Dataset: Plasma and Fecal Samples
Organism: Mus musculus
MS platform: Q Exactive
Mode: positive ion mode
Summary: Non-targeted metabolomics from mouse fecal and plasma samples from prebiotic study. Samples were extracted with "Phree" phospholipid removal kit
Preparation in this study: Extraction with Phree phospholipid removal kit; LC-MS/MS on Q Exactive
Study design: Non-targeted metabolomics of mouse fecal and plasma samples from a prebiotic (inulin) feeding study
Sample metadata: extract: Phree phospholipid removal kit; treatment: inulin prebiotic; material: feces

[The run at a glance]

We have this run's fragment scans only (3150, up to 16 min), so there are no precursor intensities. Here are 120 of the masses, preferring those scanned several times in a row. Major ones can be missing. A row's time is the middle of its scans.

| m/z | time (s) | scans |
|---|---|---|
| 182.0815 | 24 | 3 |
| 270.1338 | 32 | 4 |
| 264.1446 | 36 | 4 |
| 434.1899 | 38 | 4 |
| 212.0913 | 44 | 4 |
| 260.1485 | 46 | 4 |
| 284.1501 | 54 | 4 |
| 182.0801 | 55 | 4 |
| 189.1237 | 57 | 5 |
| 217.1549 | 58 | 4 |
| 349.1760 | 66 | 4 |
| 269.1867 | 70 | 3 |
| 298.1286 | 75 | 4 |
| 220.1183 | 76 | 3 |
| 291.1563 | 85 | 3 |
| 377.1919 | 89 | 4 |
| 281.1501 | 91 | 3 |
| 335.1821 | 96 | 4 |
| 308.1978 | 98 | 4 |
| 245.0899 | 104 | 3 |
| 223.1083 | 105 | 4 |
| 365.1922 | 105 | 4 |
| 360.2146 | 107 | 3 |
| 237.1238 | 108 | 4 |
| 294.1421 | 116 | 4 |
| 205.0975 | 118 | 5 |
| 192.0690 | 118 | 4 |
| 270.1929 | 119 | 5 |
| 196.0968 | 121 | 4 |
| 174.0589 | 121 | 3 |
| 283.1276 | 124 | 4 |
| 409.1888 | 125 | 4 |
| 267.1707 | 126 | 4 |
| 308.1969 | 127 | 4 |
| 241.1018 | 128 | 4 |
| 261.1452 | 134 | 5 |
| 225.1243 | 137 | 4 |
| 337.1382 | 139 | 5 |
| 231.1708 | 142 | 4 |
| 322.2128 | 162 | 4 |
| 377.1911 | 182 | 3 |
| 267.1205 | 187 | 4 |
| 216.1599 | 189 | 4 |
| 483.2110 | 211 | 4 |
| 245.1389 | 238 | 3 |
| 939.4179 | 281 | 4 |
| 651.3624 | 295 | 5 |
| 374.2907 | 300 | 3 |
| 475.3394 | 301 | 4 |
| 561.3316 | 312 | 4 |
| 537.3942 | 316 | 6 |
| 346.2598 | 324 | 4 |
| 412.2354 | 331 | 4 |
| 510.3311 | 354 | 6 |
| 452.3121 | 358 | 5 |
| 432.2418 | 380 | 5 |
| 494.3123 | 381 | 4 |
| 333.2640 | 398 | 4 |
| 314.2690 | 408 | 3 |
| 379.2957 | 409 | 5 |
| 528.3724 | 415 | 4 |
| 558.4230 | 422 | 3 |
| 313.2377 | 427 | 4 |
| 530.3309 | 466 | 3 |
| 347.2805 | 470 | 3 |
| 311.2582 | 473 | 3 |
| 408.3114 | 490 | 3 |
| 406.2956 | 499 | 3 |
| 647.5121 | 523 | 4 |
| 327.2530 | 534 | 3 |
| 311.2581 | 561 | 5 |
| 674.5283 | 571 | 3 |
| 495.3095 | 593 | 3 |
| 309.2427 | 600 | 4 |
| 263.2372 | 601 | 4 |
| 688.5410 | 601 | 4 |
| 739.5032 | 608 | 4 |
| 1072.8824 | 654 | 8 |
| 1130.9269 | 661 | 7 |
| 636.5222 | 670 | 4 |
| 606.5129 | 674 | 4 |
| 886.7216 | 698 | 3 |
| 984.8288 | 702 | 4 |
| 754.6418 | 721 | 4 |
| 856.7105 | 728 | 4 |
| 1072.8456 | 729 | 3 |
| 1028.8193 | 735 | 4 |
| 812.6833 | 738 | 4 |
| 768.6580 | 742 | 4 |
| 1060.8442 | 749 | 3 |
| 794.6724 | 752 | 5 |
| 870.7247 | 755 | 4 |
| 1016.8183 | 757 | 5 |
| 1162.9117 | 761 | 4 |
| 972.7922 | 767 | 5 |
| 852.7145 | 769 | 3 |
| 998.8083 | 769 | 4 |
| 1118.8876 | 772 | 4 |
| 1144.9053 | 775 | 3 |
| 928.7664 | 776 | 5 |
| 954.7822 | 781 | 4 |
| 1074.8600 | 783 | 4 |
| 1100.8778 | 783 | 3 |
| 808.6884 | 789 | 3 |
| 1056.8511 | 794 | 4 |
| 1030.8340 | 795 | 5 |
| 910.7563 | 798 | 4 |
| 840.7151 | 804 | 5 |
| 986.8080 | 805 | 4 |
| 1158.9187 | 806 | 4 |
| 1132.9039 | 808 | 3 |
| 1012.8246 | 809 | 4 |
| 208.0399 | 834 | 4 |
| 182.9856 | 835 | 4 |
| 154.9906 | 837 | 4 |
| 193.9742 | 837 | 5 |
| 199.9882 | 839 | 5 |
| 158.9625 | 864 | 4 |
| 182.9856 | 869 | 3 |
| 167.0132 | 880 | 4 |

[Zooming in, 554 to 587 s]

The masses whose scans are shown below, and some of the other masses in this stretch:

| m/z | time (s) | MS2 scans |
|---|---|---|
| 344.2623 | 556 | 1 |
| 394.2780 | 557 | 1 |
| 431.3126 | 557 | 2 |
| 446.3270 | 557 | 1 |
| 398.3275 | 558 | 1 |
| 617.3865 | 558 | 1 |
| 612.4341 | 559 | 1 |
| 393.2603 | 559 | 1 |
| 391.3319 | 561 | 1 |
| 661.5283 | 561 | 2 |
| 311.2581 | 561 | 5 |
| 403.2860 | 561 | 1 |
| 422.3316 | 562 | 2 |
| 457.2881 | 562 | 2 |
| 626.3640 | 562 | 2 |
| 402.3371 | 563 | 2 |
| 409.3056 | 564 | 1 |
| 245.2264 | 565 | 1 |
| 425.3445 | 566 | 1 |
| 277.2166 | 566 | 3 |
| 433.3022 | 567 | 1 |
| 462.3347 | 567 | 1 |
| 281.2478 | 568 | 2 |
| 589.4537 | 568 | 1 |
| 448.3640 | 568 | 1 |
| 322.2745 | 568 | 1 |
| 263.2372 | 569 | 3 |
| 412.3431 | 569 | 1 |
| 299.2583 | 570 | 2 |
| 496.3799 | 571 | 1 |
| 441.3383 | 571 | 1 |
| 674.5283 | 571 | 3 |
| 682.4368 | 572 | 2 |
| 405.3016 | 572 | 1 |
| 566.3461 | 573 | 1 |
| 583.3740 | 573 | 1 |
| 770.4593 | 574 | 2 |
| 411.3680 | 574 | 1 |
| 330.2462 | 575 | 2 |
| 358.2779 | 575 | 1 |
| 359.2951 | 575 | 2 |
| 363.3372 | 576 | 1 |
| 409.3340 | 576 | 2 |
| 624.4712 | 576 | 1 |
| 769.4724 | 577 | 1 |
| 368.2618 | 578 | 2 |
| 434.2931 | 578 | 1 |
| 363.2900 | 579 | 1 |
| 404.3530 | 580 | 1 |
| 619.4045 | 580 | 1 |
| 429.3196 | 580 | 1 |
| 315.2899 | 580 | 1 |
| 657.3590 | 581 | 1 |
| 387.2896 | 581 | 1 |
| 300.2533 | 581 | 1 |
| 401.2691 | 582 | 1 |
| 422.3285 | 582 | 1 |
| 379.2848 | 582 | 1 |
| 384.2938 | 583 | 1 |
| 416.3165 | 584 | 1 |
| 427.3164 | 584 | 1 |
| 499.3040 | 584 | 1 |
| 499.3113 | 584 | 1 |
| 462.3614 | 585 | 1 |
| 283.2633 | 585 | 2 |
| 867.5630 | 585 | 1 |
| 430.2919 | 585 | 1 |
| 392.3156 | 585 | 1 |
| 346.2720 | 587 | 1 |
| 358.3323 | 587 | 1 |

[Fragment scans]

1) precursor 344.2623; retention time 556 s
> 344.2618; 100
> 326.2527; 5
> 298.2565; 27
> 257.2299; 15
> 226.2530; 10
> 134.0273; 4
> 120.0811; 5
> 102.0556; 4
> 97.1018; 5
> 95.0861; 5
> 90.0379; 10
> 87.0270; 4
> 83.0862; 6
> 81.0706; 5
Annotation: Ion C19H38NO2S+, likely [M+H]+ of C19H37NO2S; structure open. Confidence 0.79. Likely class: Carboxylic acids and derivatives.
Annotated peaks:
  344.2618 = precursor
  326.2527 = C19H36NOS+
  298.2565 = C18H36NS+
  257.2299 = C16H33S+
  226.2530 = C15H32N+
  134.0273 = C4H8NO2S+
  120.0811 = C8H10N+
  102.0556 = C4H8NO2+
  97.1018 = C7H13+
  95.0861 = C7H11+
  90.0379 = C3H8NS+
  87.0270 = C4H7S+
  83.0862 = C6H11+
  81.0706 = C6H9+
Ranked candidates for C19H37NO2S [M+H]+:
  CCCCCCCCCCCCC=CCNC(CCS)C(=O)O (in silico), p=0.05
  CCCCCCCCCCCCCCC1NC(C(=O)O)CCS1 (in silico), p=0.05
  none of these, p=0.90

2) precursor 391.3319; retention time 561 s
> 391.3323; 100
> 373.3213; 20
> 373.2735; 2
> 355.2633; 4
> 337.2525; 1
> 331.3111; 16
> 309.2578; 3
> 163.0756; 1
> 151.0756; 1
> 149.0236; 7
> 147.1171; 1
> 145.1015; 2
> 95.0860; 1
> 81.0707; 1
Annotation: Ion formula probably C24H43N2O2+. Confidence 0.60.
Annotated peaks:
  391.3323 = precursor
  373.3213 = C24H41N2O+
  331.3111 = C22H39N2+
  309.2578 = C23H33+
  163.0756 = C10H11O2+
  151.0756 = C9H11O2+
  147.1171 = C11H15+
  145.1015 = C11H13+
  95.0860 = C7H11+
  81.0707 = C6H9+

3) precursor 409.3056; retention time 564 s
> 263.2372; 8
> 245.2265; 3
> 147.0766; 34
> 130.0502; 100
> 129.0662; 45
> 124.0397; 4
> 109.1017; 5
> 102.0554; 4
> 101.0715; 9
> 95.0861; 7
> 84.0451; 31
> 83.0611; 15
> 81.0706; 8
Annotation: A weak lead: FA 18:2 amide of glutamine, C23H40N2O4, [M+H]+. Confidence 0.54.
Annotated peaks:
  263.2372 = C18H31O+
  147.0766 = C5H11N2O3+
  130.0502 = C5H8NO3+
  129.0662 = C5H9N2O2+
  124.0397 = C6H6NO2+
  109.1017 = C8H13+
  102.0554 = C4H8NO2+
  101.0715 = C4H9N2O+
  95.0861 = C7H11+
  84.0451 = C4H6NO+
  83.0611 = C4H7N2+
  81.0706 = C6H9+

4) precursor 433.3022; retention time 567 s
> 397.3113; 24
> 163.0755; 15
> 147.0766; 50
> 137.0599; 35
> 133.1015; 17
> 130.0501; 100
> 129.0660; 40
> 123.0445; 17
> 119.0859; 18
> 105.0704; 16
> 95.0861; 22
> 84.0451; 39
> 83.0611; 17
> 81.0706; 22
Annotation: Fragments with one fitting formula: 147.0766 C5H11N2O3+, 133.1015 C10H13+, 130.0501 C5H8NO3+, 129.0660 C5H9N2O2+, 123.0445 C7H7O2+, 119.0859 C9H11+, 105.0704 C8H9+, 95.0861 C7H11+, 84.0451 C4H6NO+, 83.0611 C4H7N2+, 81.0706 C6H9+. No confident formula. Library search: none.

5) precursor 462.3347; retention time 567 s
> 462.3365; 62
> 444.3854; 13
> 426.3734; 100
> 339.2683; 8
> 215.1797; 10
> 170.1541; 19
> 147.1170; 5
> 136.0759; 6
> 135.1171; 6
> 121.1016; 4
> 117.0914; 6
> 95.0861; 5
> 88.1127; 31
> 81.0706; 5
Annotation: Fragments with one fitting formula: 147.1170 C11H15+, 135.1171 C10H15+, 117.0914 C6H13O2+, 95.0861 C7H11+, 88.1127 C5H14N+, 81.0706 C6H9+. No confident formula. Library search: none.

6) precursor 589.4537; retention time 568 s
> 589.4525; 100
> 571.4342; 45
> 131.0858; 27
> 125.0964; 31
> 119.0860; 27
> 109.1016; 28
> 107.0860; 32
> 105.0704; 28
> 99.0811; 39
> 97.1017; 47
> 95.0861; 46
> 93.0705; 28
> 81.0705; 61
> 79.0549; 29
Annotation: Fragments with one fitting formula: 131.0858 C10H11+, 125.0964 C8H13O+, 119.0860 C9H11+, 109.1016 C8H13+, 107.0860 C8H11+, 105.0704 C8H9+, 99.0811 C6H11O+, 97.1017 C7H13+, 95.0861 C7H11+, 93.0705 C7H9+, 81.0705 C6H9+, 79.0549 C6H7+. No confident formula. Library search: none.

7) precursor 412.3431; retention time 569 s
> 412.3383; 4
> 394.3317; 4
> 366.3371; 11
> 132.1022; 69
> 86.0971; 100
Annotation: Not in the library, but it fragments like 3-hydroxyhexadecanoyl leucine (CCCCCCCCCCCCCC(O)CC(=O)NC(CC(C)C)C(=O)O) offset by +26.0157 = +C2H2. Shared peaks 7, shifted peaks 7. So [M+H]+ of C24H45NO4. Most simply C2H2 more (two carbons and a double bond), position undetermined.
Annotated peaks:
  412.3383 = precursor
  394.3317 = C24H44NO3+
  366.3371 = C23H44NO2+
  132.1022 = C6H14NO2+
  86.0971 = C5H12N+

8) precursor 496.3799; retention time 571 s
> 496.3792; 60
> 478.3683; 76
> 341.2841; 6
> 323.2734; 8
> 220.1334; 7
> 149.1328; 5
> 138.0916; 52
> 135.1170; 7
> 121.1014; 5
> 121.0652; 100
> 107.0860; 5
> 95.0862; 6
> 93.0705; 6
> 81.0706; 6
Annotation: Ion C32H50NO3+, likely [M+H]+ of C32H49NO3; structure open. Confidence 0.91. Likely class: Steroids and steroid derivatives.
Annotated peaks:
  496.3792 = precursor
  478.3683 = C32H48NO2+
  341.2841 = C24H37O+
  323.2734 = C24H35+
  220.1334 = C13H18NO2+
  149.1328 = C11H17+
  138.0916 = C8H12NO+
  135.1170 = C10H15+
  121.1014 = C9H13+
  121.0652 = C8H9O+
  107.0860 = C8H11+
  95.0862 = C7H11+
  93.0705 = C7H9+
  81.0706 = C6H9+

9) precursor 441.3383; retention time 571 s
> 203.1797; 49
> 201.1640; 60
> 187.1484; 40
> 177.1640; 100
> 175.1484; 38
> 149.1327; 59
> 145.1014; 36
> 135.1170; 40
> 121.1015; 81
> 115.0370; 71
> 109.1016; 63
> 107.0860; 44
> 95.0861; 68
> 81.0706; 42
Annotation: The ion is C29H45O3+. Confidence 1.00.
Annotated peaks:
  203.1797 = C15H23+
  201.1640 = C15H21+
  187.1484 = C14H19+
  177.1640 = C13H21+
  175.1484 = C13H19+
  149.1327 = C11H17+
  145.1014 = C11H13+
  135.1170 = C10H15+
  121.1015 = C9H13+
  109.1016 = C8H13+
  107.0860 = C8H11+
  95.0861 = C7H11+
  81.0706 = C6H9+

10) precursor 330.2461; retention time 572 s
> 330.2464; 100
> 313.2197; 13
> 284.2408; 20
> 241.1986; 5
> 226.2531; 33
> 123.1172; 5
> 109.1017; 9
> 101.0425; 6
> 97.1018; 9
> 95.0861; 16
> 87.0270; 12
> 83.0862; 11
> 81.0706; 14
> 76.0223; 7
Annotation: Ion C18H36NO2S+, likely [M+H]+ of C18H35NO2S; structure open. Confidence 0.94. Likely class: Carboxylic acids and derivatives.
Annotated peaks:
  330.2464 = precursor
  313.2197 = C18H33O2S+
  284.2408 = C17H34NS+
  241.1986 = C15H29S+
  226.2531 = C15H32N+
  123.1172 = C9H15+
  109.1017 = C8H13+
  101.0425 = C5H9S+
  97.1018 = C7H13+
  95.0861 = C7H11+
  87.0270 = C4H7S+
  83.0862 = C6H11+
  81.0706 = C6H9+
  76.0223 = C2H6NS+
Ranked candidates for C18H35NO2S [M+H]+:
  CCCCCCCCCCCCCCC1NC(C(=O)O)CS1 (in silico), p=0.21
  none of these, p=0.79

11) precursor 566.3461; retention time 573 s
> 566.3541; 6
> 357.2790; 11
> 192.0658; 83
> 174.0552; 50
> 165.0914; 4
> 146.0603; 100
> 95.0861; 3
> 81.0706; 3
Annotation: Ion C34H48NO6+, likely [M+H]+ of C34H47NO6; structure open. Confidence 0.90.
Annotated peaks:
  566.3541 = precursor
  357.2790 = C24H37O2+
  192.0658 = C10H10NO3+
  174.0552 = C10H8NO2+
  146.0603 = C9H8NO+
Ranked candidates for C34H47NO6 [M+H]+:
  CC(CCC(=O)O)C1CCC2C3C(O)CC4CC(OC(=O)CC5C(=O)Nc6ccccc65)CCC4(C)C3CCC12C (in silico), p=0.17
  CC(CCC(=O)O)C1CCC2C3CC(O)C4CC(OC(=O)CC5C(=O)Nc6ccccc65)CCC4(C)C3CCC12C (in silico), p=0.05
  none of these, p=0.78

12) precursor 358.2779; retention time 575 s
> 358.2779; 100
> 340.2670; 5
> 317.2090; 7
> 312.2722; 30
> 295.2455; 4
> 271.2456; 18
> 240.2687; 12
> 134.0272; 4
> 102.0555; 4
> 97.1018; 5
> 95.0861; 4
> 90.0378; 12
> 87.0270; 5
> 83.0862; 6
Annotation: Ion formula probably C20H40NO2S+. Confidence 0.80. Likely class: Carboxylic acids and derivatives.
Annotated peaks:
  358.2779 = precursor
  340.2670 = C20H38NOS+
  312.2722 = C19H38NS+
  295.2455 = C19H35S+
  271.2456 = C17H35S+
  240.2687 = C16H34N+
  134.0272 = C4H8NO2S+
  102.0555 = C4H8NO2+
  97.1018 = C7H13+
  95.0861 = C7H11+
  90.0378 = C3H8NS+
  87.0270 = C4H7S+
  83.0862 = C6H11+

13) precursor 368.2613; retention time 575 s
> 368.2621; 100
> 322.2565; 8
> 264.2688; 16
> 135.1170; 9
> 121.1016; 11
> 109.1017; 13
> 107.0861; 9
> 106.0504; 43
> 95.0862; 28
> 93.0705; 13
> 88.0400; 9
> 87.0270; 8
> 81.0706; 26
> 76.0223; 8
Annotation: Ion C21H38NO2S+, likely [M+H]+ of C21H37NO2S; structure open. Confidence 0.76. Likely class: Carboxylic acids and derivatives.
Annotated peaks:
  368.2621 = precursor
  322.2565 = C20H36NS+
  264.2688 = C18H34N+
  135.1170 = C10H15+
  121.1016 = C9H13+
  109.1017 = C8H13+
  107.0861 = C8H11+
  95.0862 = C7H11+
  93.0705 = C7H9+
  88.0400 = C3H6NO2+
  87.0270 = C4H7S+
  81.0706 = C6H9+
  76.0223 = C2H6NS+
Ranked candidates for C21H37NO2S [M+H]+:
  CCCCCC=CCC=CCCCCCCCC1NC(C(=O)O)CS1 (in silico), p=0.15
  none of these, p=0.85

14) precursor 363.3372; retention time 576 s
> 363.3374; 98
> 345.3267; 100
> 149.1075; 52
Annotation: Ion C23H43N2O+, likely [M+H]+ of C23H42N2O; structure open. Confidence 0.95.
Annotated peaks:
  363.3374 = precursor
  345.3267 = C23H41N2+
  149.1075 = C9H13N2+

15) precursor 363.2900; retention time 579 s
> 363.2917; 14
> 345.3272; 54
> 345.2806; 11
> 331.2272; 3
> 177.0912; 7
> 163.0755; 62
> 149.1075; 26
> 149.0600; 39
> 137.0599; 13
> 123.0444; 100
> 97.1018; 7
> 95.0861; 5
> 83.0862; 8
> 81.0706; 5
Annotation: The ion is C23H39O3+. Confidence 0.99.
Annotated peaks:
  363.2917 = precursor
  345.2806 = C23H37O2+
  177.0912 = C11H13O2+
  163.0755 = C10H11O2+
  149.0600 = C9H9O2+
  137.0599 = C8H9O2+
  123.0444 = C7H7O2+
  97.1018 = C7H13+
  95.0861 = C7H11+
  83.0862 = C6H11+
  81.0706 = C6H9+

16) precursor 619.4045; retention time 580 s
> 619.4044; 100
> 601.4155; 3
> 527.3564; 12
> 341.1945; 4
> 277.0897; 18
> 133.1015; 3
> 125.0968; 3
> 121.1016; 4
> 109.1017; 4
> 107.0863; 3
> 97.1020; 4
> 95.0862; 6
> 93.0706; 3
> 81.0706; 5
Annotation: Fragments with one fitting formula: 133.1015 C10H13+, 125.0968 C8H13O+, 121.1016 C9H13+, 109.1017 C8H13+, 107.0863 C8H11+, 97.1020 C7H13+, 95.0862 C7H11+, 93.0706 C7H9+, 81.0706 C6H9+. Tentative formulas, best first: C36H59O6S+ 0.30. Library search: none.

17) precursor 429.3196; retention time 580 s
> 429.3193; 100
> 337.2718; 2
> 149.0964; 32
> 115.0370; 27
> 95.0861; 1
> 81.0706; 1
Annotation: Ion C22H46NaO6+, likely [M+Na]+ of C22H46O6; structure open. Confidence 0.74.
Annotated peaks:
  429.3193 = precursor
  337.2718 = C19H38NaO3+
  149.0964 = C10H13O+
  115.0370 = C3H8NaO3+

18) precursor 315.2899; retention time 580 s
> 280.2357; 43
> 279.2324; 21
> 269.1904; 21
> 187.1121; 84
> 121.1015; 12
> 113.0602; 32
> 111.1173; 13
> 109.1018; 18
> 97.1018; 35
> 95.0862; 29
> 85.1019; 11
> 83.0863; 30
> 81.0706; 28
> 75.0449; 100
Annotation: A weak lead: MG O-16:1, C19H38O3, [M+H]+. Confidence 0.50.
Annotated peaks:
  121.1015 = C9H13+
  113.0602 = C6H9O2+
  111.1173 = C8H15+
  109.1018 = C8H13+
  97.1018 = C7H13+
  95.0862 = C7H11+
  85.1019 = C6H13+
  83.0863 = C6H11+
  81.0706 = C6H9+
  75.0449 = C3H7O2+

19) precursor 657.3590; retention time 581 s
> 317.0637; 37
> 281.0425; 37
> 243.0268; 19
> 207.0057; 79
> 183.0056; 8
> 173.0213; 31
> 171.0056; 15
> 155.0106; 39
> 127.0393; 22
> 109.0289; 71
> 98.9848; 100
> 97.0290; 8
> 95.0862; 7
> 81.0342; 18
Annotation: Fragments with one fitting formula: 127.0393 C6H7O3+, 109.0289 C6H5O2+, 97.0290 C5H5O2+, 95.0862 C7H11+, 81.0342 C5H5O+. Tentative formulas, best first: C35H54NaO10+ 0.11. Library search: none.

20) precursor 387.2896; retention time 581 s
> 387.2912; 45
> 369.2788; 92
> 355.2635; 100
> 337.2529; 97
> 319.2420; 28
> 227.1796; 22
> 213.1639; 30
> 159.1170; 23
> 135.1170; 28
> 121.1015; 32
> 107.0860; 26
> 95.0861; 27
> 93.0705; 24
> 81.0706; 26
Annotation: The ion is C25H39O3+. Confidence 1.00. Likely class: Steroids and steroid derivatives.
Annotated peaks:
  387.2912 = precursor
  369.2788 = C25H37O2+
  355.2635 = C24H35O2+
  337.2529 = C24H33O+
  319.2420 = C24H31+
  227.1796 = C17H23+
  213.1639 = C16H21+
  159.1170 = C12H15+
  135.1170 = C10H15+
  121.1015 = C9H13+
  107.0860 = C8H11+
  95.0861 = C7H11+
  93.0705 = C7H9+
  81.0706 = C6H9+

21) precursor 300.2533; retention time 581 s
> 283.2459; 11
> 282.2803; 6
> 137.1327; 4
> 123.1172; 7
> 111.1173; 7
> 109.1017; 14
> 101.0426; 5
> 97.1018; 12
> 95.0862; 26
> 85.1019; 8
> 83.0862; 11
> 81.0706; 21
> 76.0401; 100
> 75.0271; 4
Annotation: Ion C17H34NO3+, likely [M+H]+ of C17H33NO3; structure open. Confidence 0.97. Likely class: Carboxylic acids and derivatives.
Annotated peaks:
  137.1327 = C10H17+
  123.1172 = C9H15+
  111.1173 = C8H15+
  109.1017 = C8H13+
  97.1018 = C7H13+
  95.0862 = C7H11+
  85.1019 = C6H13+
  83.0862 = C6H11+
  81.0706 = C6H9+
  76.0401 = C2H6NO2+

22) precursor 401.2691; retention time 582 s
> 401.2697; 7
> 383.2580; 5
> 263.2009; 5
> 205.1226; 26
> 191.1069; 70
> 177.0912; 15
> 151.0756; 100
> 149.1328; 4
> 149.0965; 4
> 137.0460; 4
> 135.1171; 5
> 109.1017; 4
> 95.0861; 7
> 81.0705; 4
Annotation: The ion is C25H37O4+. Confidence 1.00. Likely class: Prenol lipids.
Annotated peaks:
  401.2697 = precursor
  383.2580 = C25H35O3+
  263.2009 = C17H27O2+
  205.1226 = C13H17O2+
  191.1069 = C12H15O2+
  177.0912 = C11H13O2+
  151.0756 = C9H11O2+
  149.1328 = C11H17+
  149.0965 = C10H13O+
  135.1171 = C10H15+
  95.0861 = C7H11+
  81.0705 = C6H9+

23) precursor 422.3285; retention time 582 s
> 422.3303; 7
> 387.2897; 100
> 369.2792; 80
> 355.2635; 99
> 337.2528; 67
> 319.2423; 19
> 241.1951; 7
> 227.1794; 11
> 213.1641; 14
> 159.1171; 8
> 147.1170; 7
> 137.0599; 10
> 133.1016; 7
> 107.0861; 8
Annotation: Ion C25H44NO4+, likely [M+NH4]+ of C25H40O4; structure open. Confidence 0.98.
Annotated peaks:
  422.3303 = precursor
  387.2897 = C25H39O3+
  369.2792 = C25H37O2+
  355.2635 = C24H35O2+
  337.2528 = C24H33O+
  319.2423 = C24H31+
  227.1794 = C17H23+
  213.1641 = C16H21+
  159.1171 = C12H15+
  147.1170 = C11H15+
  137.0599 = C8H9O2+
  133.1016 = C10H13+
  107.0861 = C8H11+
Ranked candidates for C25H40O4 [M+NH4]+:
  COC(=O)CCC(C)C1CCC2C3CCC4CC(=O)CCC4(C)C3CC(O)C12C, p=0.23
  COC(=O)CCC(C)C1CCC2C3CCC4CC(O)CCC4(C)C3C3OC3C12C, p=0.07
  COC(=O)CCC(C)C1CCC2C3CCC4CC(O)CCC4(C)C34OC4CC12C, p=0.05
  7b-Hydroxy-3-oxo-5b-cholan-24-oate, COC(=O)CCC(C)C1CCC2C3C(O)CC4CC(=O)CCC4(C)C3CCC12C, p=0.05
  none of these, p=0.60

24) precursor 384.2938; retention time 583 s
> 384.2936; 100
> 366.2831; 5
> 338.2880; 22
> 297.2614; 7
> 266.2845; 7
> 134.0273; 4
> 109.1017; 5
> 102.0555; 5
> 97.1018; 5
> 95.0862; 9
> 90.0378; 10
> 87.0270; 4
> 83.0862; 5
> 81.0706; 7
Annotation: Ion formula probably C22H42NO2S+. Confidence 0.80.
Annotated peaks:
  384.2936 = precursor
  366.2831 = C22H40NOS+
  338.2880 = C21H40NS+
  297.2614 = C19H37S+
  266.2845 = C18H36N+
  134.0273 = C4H8NO2S+
  109.1017 = C8H13+
  102.0555 = C4H8NO2+
  97.1018 = C7H13+
  95.0862 = C7H11+
  90.0378 = C3H8NS+
  87.0270 = C4H7S+
  83.0862 = C6H11+
  81.0706 = C6H9+

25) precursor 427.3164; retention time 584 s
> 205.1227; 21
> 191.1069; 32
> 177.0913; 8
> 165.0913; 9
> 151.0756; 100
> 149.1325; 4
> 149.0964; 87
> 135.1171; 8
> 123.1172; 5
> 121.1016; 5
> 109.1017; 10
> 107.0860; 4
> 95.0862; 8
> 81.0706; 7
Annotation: Fragments with one fitting formula: 135.1171 C10H15+, 123.1172 C9H15+, 121.1016 C9H13+, 109.1017 C8H13+, 95.0862 C7H11+, 81.0706 C6H9+. No confident formula. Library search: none.

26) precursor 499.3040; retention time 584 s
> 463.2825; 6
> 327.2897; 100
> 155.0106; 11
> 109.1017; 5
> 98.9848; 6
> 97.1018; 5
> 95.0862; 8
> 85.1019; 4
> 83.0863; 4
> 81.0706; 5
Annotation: A weak lead: LPG 17:0, C23H47O9P, [M+H]+. Confidence 0.94.
Annotated peaks:
  463.2825 = C23H44O7P+
  327.2897 = C20H39O3+
  155.0106 = C3H8O5P+
  109.1017 = C8H13+
  98.9848 = H4O4P+
  97.1018 = C7H13+
  95.0862 = C7H11+
  85.1019 = C6H13+
  83.0863 = C6H11+
  81.0706 = C6H9+

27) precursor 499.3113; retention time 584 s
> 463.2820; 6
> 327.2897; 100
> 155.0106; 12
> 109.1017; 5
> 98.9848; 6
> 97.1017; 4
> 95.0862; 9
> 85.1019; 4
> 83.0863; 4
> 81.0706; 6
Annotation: Fragments with one fitting formula: 109.1017 C8H13+, 95.0862 C7H11+, 81.0706 C6H9+. No confident formula. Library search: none.

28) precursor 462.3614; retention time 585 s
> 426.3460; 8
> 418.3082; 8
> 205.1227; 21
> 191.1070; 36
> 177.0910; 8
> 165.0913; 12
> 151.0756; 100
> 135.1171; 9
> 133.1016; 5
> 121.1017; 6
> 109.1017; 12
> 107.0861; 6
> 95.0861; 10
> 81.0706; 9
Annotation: Ion C28H48NO4+, likely [M+NH4]+ of C28H44O4; structure open. Confidence 0.96. Likely class: Prenol lipids.
Annotated peaks:
  205.1227 = C13H17O2+
  191.1070 = C12H15O2+
  177.0910 = C11H13O2+
  165.0913 = C10H13O2+
  151.0756 = C9H11O2+
  135.1171 = C10H15+
  133.1016 = C10H13+
  121.1017 = C9H13+
  109.1017 = C8H13+
  107.0861 = C8H11+
  95.0861 = C7H11+
  81.0706 = C6H9+

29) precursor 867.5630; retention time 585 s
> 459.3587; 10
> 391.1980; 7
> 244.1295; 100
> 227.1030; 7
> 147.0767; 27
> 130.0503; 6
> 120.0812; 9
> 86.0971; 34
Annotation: Fragments with one fitting formula: 147.0767 C5H11N2O3+, 130.0503 C5H8NO3+, 120.0812 C8H10N+, 86.0971 C5H12N+. No confident formula. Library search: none.

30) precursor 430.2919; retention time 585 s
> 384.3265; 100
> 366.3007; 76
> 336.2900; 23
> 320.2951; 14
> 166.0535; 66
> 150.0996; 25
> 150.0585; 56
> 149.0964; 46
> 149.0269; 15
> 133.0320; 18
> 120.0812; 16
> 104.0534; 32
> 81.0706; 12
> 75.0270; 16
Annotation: Fragments with one fitting formula: 120.0812 C8H10N+, 81.0706 C6H9+. No confident formula. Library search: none.

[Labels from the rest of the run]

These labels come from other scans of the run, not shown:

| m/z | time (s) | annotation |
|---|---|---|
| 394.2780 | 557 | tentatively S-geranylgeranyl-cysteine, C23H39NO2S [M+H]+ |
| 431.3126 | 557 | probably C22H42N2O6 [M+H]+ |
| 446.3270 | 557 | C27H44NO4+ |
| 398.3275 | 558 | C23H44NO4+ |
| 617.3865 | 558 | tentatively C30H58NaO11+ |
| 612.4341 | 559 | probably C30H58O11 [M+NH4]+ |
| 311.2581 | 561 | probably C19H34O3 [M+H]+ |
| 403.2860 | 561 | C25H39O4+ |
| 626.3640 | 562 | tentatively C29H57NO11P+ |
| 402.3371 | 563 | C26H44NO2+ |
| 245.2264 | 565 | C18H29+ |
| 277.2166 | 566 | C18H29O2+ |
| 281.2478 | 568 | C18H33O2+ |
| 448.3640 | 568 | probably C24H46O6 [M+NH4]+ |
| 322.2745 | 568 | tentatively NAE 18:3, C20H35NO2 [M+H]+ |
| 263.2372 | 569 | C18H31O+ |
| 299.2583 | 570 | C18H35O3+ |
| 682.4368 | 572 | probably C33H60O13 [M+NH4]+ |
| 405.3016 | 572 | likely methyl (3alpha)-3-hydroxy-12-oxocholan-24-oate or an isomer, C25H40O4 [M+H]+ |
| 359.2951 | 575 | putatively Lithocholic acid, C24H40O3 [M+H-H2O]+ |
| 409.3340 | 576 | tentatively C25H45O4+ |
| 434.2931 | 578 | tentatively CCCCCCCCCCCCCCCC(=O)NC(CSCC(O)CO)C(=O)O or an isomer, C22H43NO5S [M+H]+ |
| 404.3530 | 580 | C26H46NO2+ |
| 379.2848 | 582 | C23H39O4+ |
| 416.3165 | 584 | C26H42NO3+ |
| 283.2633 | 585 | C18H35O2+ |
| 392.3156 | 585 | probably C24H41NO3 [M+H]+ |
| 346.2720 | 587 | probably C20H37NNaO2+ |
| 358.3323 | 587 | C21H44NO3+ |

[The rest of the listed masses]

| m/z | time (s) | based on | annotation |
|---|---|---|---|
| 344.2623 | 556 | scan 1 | probably C19H37NO2S [M+H]+ |
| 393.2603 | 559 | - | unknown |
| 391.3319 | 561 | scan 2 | tentatively C24H43N2O2+ |
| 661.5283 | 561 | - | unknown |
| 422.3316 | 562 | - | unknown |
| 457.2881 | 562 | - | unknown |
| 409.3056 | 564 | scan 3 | tentatively FA 18:2 amide of glutamine, C23H40N2O4 [M+H]+ |
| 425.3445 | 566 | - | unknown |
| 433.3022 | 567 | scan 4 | unknown |
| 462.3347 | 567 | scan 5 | unknown |
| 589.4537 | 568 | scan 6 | unknown |
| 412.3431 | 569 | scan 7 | probably C24H45NO4 [M+H]+ |
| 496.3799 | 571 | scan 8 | probably C32H49NO3 [M+H]+ |
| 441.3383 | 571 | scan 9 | C29H45O3+ |
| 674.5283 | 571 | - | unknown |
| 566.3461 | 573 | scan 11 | probably C34H47NO6 [M+H]+ |
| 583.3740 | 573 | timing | probably [M+NH4]+ of the molecule that gives 566.3461 (C34H47NO6) |
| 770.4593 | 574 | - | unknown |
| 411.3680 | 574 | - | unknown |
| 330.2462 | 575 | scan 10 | probably C18H35NO2S [M+H]+ |
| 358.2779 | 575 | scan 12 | tentatively C20H40NO2S+ |
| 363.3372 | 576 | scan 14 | probably C23H42N2O [M+H]+ |
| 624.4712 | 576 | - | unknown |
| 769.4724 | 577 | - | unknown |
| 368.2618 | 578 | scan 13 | probably C21H37NO2S [M+H]+ |
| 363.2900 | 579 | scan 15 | C23H39O3+ |
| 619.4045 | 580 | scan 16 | unknown |
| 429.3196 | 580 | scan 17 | probably C22H46O6 [M+Na]+ |
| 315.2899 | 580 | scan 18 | tentatively MG O-16:1, C19H38O3 [M+H]+ |
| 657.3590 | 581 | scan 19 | unknown |
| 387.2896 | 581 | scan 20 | C25H39O3+ |
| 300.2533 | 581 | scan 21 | probably C17H33NO3 [M+H]+ |
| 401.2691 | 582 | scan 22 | C25H37O4+ |
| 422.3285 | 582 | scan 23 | probably C25H40O4 [M+NH4]+ |
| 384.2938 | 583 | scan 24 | tentatively C22H42NO2S+ |
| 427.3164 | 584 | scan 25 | unknown |
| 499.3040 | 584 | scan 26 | tentatively LPG 17:0, C23H47O9P [M+H]+ |
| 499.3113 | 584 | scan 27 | unknown |
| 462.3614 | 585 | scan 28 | probably C28H44O4 [M+NH4]+ |
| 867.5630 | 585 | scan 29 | unknown |
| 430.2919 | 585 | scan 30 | unknown |

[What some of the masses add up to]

- At 573 s, 2 masses probably come from one molecule, C34H47NO6: 566.3461 [M+H]+ and 583.3740 [M+NH4]+.